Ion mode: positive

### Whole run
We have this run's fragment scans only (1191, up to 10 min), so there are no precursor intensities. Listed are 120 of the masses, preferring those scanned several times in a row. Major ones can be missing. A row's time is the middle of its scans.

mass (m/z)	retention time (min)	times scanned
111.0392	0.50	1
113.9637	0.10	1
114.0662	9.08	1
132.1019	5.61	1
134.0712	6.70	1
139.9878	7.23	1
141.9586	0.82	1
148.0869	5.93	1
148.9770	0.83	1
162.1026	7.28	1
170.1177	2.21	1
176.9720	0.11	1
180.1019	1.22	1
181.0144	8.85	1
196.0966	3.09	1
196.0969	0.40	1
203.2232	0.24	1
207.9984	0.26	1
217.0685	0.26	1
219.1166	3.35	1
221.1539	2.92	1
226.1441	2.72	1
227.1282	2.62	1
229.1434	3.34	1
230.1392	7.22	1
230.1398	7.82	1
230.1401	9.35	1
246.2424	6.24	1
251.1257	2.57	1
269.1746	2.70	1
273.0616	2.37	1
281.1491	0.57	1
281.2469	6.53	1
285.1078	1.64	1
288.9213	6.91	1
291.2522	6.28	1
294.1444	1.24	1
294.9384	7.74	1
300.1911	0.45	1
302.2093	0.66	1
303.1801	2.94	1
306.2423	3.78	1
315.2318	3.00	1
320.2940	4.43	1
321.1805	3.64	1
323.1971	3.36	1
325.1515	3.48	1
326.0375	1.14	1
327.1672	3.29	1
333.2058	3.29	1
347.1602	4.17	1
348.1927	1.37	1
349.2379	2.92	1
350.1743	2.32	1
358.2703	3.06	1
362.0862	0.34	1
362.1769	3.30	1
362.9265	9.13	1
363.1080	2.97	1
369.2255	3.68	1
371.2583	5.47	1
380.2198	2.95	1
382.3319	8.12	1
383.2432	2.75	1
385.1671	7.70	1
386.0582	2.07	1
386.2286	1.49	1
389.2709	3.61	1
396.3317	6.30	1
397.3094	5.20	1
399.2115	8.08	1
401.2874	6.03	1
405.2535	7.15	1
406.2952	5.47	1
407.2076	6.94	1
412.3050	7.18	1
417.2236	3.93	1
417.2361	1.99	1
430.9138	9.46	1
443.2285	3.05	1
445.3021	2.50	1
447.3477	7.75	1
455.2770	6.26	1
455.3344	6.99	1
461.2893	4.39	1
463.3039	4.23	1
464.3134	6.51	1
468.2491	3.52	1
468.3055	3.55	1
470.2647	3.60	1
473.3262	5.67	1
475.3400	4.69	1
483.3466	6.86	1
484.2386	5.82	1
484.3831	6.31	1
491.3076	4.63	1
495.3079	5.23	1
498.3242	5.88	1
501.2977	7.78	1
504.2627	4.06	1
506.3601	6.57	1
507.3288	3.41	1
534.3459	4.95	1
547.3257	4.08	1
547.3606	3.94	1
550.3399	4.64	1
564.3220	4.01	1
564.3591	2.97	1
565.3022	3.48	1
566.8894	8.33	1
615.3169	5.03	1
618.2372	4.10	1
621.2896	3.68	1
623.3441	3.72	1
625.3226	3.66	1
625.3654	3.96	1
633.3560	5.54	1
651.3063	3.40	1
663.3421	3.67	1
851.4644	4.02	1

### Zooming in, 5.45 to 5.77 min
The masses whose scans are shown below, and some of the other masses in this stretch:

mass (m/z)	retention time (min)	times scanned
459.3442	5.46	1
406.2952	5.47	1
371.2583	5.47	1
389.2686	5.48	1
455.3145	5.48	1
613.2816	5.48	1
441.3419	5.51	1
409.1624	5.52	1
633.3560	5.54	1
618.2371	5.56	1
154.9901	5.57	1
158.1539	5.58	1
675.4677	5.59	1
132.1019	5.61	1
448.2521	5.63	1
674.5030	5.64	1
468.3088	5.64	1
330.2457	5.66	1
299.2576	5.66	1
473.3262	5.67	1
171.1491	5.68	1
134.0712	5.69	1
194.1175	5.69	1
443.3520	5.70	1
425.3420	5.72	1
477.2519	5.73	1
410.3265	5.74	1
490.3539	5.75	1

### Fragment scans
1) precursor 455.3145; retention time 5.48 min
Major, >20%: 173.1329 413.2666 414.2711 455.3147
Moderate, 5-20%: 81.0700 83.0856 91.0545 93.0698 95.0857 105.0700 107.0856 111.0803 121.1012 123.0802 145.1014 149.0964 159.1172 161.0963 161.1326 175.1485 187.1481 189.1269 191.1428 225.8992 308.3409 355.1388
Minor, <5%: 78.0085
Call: Best ion formula, uncertain: C29H43O4+.
Annotated peaks: 81.0700 C6H9+ | 83.0856 C6H11+ | 91.0545 C7H7+ | 93.0698 C7H9+ | 95.0857 C7H11+ | 105.0700 C8H9+ | 107.0856 C8H11+ | 111.0803 C7H11O+ | 121.1012 C9H13+ | 123.0802 C8H11O+ | 145.1014 C11H13+ | 149.0964 C10H13O+ | 159.1172 C12H15+ | 161.0963 C11H13O+ | 161.1326 C12H17+ | 173.1329 C13H17+ | 175.1485 C13H19+ | 187.1481 C14H19+ | 189.1269 C13H17O+ | 191.1428 C13H19O+ | 455.3147 C29H43O4+ (precursor)

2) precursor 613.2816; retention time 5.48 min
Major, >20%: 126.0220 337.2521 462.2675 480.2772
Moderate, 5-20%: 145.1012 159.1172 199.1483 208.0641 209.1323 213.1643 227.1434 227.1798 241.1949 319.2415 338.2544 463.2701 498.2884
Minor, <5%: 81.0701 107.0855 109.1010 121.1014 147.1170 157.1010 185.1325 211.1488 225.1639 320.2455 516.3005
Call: Composition C26H49N2O10S2+; not identified further. Likely class: Steroids and steroid derivatives.
Annotated peaks: 126.0220 C2H8NO3S+ | 145.1012 C11H13+ | 159.1172 C12H15+ | 199.1483 C15H19+ | 208.0641 C7H14NO4S+ | 213.1643 C16H21+ | 227.1434 C16H19O+ | 227.1798 C17H23+ | 241.1949 C18H25+

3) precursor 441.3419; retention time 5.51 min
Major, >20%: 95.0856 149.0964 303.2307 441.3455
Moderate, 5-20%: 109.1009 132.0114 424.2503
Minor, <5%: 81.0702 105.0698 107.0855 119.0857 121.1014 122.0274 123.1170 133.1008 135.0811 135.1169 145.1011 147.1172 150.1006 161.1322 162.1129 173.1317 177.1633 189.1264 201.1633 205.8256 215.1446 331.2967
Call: Low-mass fragments fit 162.1129 C7H16NO3+, 161.1322 C12H17+, 149.0964 C10H13O+, 147.1172 C11H15+, 145.1011 C11H13+, 135.1169 C10H15+, 135.0811 C9H11O+, 133.1008 C10H13+, 123.1170 C9H15+, 121.1014 C9H13+, 119.0857 C9H11+, 109.1009 C8H13+, 107.0855 C8H11+, 105.0698 C8H9+, 95.0856 C7H11+, 81.0702 C6H9+.

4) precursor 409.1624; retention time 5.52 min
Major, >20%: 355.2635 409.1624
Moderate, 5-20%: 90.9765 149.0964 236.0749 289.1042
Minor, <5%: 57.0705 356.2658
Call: Best ion formula, uncertain: C22H26NaO6+.

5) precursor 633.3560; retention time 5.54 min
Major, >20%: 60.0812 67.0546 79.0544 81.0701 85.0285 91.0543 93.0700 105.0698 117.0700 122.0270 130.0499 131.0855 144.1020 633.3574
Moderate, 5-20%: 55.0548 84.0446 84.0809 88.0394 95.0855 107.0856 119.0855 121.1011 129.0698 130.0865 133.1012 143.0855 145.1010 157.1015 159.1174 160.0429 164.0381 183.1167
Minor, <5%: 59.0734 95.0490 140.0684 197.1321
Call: Low-mass fragments fit 159.1174 C12H15+, 157.1015 C12H13+, 145.1010 C11H13+, 144.1020 C7H14NO2+, 143.0855 C11H11+, 133.1012 C10H13+, 131.0855 C10H11+, 130.0865 C6H12NO2+, 130.0499 C5H8NO3+, 129.0698 C10H9+, 121.1011 C9H13+, 119.0855 C9H11+, 117.0700 C9H9+, 107.0856 C8H11+, 105.0698 C8H9+, 95.0855 C7H11+, 93.0700 C7H9+, 91.0543 C7H7+, 88.0394 C3H6NO2+, 85.0285 C4H5O2+, 84.0809 C5H10N+, 84.0446 C4H6NO+, 81.0701 C6H9+, 79.0544 C6H7+, 67.0546 C5H7+, 60.0812 C3H10N+, 55.0548 C4H7+. Tentative formulas, best first: C34H53N2O7S+ 0.24.

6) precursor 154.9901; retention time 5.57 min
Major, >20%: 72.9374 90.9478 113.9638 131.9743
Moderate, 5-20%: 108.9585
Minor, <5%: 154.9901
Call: Reads as inorganic or metal-containing ion.

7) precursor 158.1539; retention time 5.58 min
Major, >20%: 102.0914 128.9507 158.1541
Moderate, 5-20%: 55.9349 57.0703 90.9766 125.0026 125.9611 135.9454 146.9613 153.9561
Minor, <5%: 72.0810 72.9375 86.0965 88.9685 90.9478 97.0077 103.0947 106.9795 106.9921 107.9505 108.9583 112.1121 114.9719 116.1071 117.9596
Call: Likely formula C9H19NO ([M+H]+, ion C9H20NO+).

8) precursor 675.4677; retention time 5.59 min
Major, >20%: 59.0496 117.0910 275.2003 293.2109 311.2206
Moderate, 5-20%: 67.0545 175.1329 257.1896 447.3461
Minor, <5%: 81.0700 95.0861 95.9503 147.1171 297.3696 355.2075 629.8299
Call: Tentative formulas, best first: C36H67O11+ 0.76. The first would be C36H66O11 as [M+H]+. Assuming C36H67O11+: fragment formulas: 355.2075 C26H27O+, 311.2206 C18H31O4+, 293.2109 C18H29O3+, 275.2003 C18H27O2+, 257.1896 C18H25O+, 175.1329 C9H19O3+, 147.1171 C11H15+, 117.0910 C6H13O2+, 95.0861 C7H11+, 81.0700 C6H9+, 67.0545 C5H7+, 59.0496 C3H7O+.

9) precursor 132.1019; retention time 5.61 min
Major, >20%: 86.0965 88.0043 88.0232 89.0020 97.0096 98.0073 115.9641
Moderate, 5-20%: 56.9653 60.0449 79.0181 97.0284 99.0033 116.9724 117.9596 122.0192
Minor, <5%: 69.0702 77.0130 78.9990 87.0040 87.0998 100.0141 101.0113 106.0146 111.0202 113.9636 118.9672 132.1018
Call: Composition C6H14NO2+; not identified further. Much of the strong signal is not assigned to this ion.

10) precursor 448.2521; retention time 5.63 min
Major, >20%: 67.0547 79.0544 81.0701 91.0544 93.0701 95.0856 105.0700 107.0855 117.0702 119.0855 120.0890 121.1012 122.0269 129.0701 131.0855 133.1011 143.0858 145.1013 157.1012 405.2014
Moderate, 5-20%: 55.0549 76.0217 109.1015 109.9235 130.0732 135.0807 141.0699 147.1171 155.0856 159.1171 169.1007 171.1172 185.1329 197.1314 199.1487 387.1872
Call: Best ion formula, uncertain: C25H38NO4S+.
Annotated peaks: 55.0549 C4H7+ | 67.0547 C5H7+ | 76.0217 C2H6NS+ | 79.0544 C6H7+ | 81.0701 C6H9+ | 91.0544 C7H7+ | 93.0701 C7H9+ | 95.0856 C7H11+ | 105.0700 C8H9+ | 107.0855 C8H11+ | 109.1015 C8H13+ | 117.0702 C9H9+ | 119.0855 C9H11+ | 121.1012 C9H13+ | 122.0269 C3H8NO2S+ | 129.0701 C10H9+ | 131.0855 C10H11+ | 133.1011 C10H13+ | 135.0807 C9H11O+ | 141.0699 C11H9+ | 143.0858 C11H11+ | 145.1013 C11H13+ | 147.1171 C11H15+ | 155.0856 C12H11+ | 157.1012 C12H13+ | 159.1171 C12H15+ | 169.1007 C13H13+ | 171.1172 C13H15+ | 185.1329 C14H17+ | 199.1487 C15H19+

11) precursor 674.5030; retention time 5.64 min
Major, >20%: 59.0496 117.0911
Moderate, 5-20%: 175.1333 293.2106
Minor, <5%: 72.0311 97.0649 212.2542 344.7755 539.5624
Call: Likely PPG (11), CC(O)COC(C)COC(C)COC(C)COC(C)COC(C)COC(C)COC(C)COC(C)COC(C)COC(C)CO (C33H68O12, [M+NH4]+).
Possible structures for C33H68O12 [M+NH4]+ (probability): PPG (11), CC(O)COC(C)COC(C)COC(C)COC(C)COC(C)COC(C)COC(C)COC(C)COC(C)COC(C)CO 0.80 | other 0.20
Annotated peaks: 59.0496 C3H7O+ | 97.0649 C6H9O+ | 117.0911 C6H13O2+ | 175.1333 C9H19O3+ | 293.2106 C18H29O3+

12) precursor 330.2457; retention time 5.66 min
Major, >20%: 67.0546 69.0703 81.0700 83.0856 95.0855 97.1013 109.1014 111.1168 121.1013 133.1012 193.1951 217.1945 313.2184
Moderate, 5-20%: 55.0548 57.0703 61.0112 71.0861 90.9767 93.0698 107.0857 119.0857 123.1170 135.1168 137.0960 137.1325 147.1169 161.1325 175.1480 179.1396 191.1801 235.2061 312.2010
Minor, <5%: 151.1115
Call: Neutral losses: NH3 to 313.2184. Tentative formulas, best first: C18H36NO2S+ 0.56. Assuming C18H36NO2S+: fragments: 313.2184 C18H33O2S+, 235.2061 C16H27O+, 217.1945 C16H25+, 193.1951 C14H25+, 191.1801 C14H23+, 175.1480 C13H19+, 161.1325 C12H17+, 151.1115 C10H15O+, 147.1169 C11H15+, 137.1325 C10H17+, 137.0960 C9H13O+, 135.1168 C10H15+, 133.1012 C10H13+, 123.1170 C9H15+, 121.1013 C9H13+, 119.0857 C9H11+, 111.1168 C8H15+, 109.1014 C8H13+, 107.0857 C8H11+, 97.1013 C7H13+, 95.0855 C7H11+, 93.0698 C7H9+, 83.0856 C6H11+, 81.0700 C6H9+, 71.0861 C5H11+, 69.0703 C5H9+, 67.0546 C5H7+, 61.0112 C2H5S+, 57.0703 C4H9+, 55.0548 C4H7+.

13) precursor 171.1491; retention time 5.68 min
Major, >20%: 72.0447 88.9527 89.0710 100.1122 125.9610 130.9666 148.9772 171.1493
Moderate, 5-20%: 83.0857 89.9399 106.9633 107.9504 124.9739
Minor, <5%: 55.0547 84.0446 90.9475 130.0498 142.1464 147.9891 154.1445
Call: Likely formula C9H18N2O ([M+H]+, ion C9H19N2O+). Much of the strong signal is not assigned to this ion.

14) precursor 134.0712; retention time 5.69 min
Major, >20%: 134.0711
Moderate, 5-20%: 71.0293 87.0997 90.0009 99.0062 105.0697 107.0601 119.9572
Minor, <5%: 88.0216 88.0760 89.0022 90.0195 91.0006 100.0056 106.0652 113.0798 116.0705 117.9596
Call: Composition C7H8N3+; not identified further. This scan alone may not settle the call.

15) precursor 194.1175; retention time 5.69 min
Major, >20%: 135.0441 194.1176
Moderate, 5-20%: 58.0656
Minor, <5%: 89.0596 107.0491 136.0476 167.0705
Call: Tentatively (4-carboxyphenyl)methyl-trimethylazanium, C[N+](C)(C)Cc1ccc(C(=O)O)cc1 (C11H16NO2, [M]+).
Possible structures for C11H16NO2 [M]+ (probability): (4-carboxyphenyl)methyl-trimethylazanium, C[N+](C)(C)Cc1ccc(C(=O)O)cc1 0.58 | (3-carboxyphenyl)methyl-trimethylazanium, C[N+](C)(C)Cc1cccc(C(=O)O)c1 0.06 | other 0.36
Annotated peaks: 58.0656 C3H8N+ (loss of C8H8O2) | 107.0491 C7H7O+ (loss of C4H9NO) | 135.0441 C8H7O2+ (loss of C3H9N) | 194.1176 C11H16NO2+ (precursor)

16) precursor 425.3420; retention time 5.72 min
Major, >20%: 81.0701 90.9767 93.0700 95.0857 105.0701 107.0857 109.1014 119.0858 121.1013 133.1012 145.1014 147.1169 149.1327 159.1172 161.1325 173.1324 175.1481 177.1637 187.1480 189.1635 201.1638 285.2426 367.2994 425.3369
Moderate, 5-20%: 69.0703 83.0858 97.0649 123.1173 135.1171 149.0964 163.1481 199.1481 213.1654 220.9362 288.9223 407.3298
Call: Best ion formula, uncertain: C29H45O2+.
Possible structures for C29H44O2 [M+H]+ (probability): CC(=O)OC1CCC2(C)C(=CCC3C2CCC2(C)C(=C(C)CCC=C(C)C)CCC32)C1 0.07 | CC(O)C1(C)CCC2C3CC=C4CC(OCC5C=CC=CC5)CCC4(C)C3CCC21C 0.05 | other 0.88
Annotated peaks: 69.0703 C5H9+ | 81.0701 C6H9+ | 83.0858 C6H11+ | 93.0700 C7H9+ | 95.0857 C7H11+ | 97.0649 C6H9O+ | 105.0701 C8H9+ | 107.0857 C8H11+ | 109.1014 C8H13+ | 119.0858 C9H11+ | 121.1013 C9H13+ | 123.1173 C9H15+ | 133.1012 C10H13+ | 135.1171 C10H15+ | 145.1014 C11H13+ | 147.1169 C11H15+ | 149.0964 C10H13O+ | 149.1327 C11H17+ | 159.1172 C12H15+ | 161.1325 C12H17+ | 163.1481 C12H19+ | 173.1324 C13H17+ | 175.1481 C13H19+ | 177.1637 C13H21+ | 187.1480 C14H19+ | 189.1635 C14H21+ | 199.1481 C15H19+ | 201.1638 C15H21+ | 367.2994 C26H39O+ (loss of C3H6O) | 407.3298 C29H43O+ (loss of H2O) | 425.3369 C29H45O2+ (precursor)

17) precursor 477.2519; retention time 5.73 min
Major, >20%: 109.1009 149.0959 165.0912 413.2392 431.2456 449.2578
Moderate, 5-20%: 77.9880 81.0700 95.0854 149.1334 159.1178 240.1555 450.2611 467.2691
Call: Neutral losses: CO to 449.2578, CH2O2 to 431.2456. Low-mass fragments fit 109.1009 C8H13+, 95.0854 C7H11+, 81.0700 C6H9+.

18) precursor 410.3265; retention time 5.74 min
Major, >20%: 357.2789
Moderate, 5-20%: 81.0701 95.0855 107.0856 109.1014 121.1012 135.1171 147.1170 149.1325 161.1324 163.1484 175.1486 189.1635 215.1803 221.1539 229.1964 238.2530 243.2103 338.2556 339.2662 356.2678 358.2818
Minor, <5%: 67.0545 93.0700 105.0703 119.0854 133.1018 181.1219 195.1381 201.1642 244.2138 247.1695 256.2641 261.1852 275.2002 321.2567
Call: Likely formula C24H40O4 ([M+NH4]+, ion C24H44NO4+). Likely class: Steroids and steroid derivatives.
Possible structures for C24H40O4 [M+NH4]+ (probability): Deoxycholic acid, CC(CCC(=O)O)C1CCC2C3CCC4CC(O)CCC4(C)C3CC(O)C12C 0.20 | Hyodeoxycholic acid, CC(CCC(=O)O)C1CCC2C3CC(O)C4CC(O)CCC4(C)C3CCC12C 0.15 | ChenoDeoxyCholic acid, CC(CCC(=O)O)C1CCC2C3C(O)CC4CC(O)CCC4(C)C3CCC12C 0.11 | CC(CCC(=O)O)C1CCC2C3CCC4CC(O)CCC4(C)C3C(O)CC12C 0.07 | 1beta,3alpha-Dihydroxy-5beta-cholan-24-oic Acid, CC(CCC(=O)O)C1CCC2C3CCC4CC(O)CC(O)C4(C)C3CCC12C 0.04 | other 0.43
Annotated peaks: 81.0701 C6H9+ | 95.0855 C7H11+ | 107.0856 C8H11+ | 109.1014 C8H13+ | 121.1012 C9H13+ | 133.1018 C10H13+ | 135.1171 C10H15+ | 147.1170 C11H15+ | 149.1325 C11H17+ | 161.1324 C12H17+ | 163.1484 C12H19+ | 175.1486 C13H19+ | 189.1635 C14H21+ | 215.1803 C16H23+ | 221.1539 C14H21O2+ (loss of C10H23NO2) | 238.2530 C16H32N+ (loss of C8H12O4) | 357.2789 C24H37O2+ (loss of 2 H2O + NH3)

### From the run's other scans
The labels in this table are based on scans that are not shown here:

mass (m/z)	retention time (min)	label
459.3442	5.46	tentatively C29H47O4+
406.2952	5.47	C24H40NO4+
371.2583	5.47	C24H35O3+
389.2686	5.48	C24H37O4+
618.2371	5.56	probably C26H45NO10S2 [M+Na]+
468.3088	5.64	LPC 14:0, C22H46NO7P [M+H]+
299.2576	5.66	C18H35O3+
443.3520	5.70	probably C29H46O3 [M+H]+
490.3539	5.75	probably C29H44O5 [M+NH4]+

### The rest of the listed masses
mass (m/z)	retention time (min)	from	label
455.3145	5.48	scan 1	tentatively C29H43O4+
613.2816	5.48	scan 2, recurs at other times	C26H49N2O10S2+ (perhaps background, or a peak's tail)
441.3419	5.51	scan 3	no label
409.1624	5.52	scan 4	tentatively C22H26NaO6+
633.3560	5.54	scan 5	no label
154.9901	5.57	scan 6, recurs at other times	probably an inorganic or metal-containing ion (perhaps background, or a peak's tail)
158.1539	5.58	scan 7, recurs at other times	probably C9H19NO [M+H]+ (perhaps background, or a peak's tail)
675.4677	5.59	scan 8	no label
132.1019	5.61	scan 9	probably C6H14NO2+ (the spectrum may be mixed)
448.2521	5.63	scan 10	tentatively C25H38NO4S+
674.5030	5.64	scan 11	likely PPG (11), C33H68O12 [M+NH4]+, usually a lab contaminant
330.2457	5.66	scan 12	no label
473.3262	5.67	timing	probably [M+H]+ of the molecule that gives 490.3539 (C29H44O5)
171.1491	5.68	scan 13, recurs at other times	probably C9H18N2O [M+H]+ (the spectrum may be mixed) (perhaps background, or a peak's tail)
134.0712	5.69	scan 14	probably C7H8N3+
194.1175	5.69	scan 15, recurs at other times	tentatively (4-carboxyphenyl)methyl-trimethylazanium, C11H16NO2 [M]+, usually a lab contaminant (perhaps background, or a peak's tail)
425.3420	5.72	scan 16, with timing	probably [M+H-H2O]+ of the molecule that gives 443.3520 (C29H46O3)
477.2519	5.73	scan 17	no label
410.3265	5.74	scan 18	probably C24H40O4 [M+NH4]+

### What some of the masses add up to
- At 5.70 min, 2 masses probably come from one molecule, C29H46O3: 443.3520 [M+H]+ and 425.3420 [M+H-H2O]+.
- At 5.75 min, 2 masses probably come from one molecule, C29H44O5: 490.3539 [M+NH4]+ and 473.3262 [M+H]+.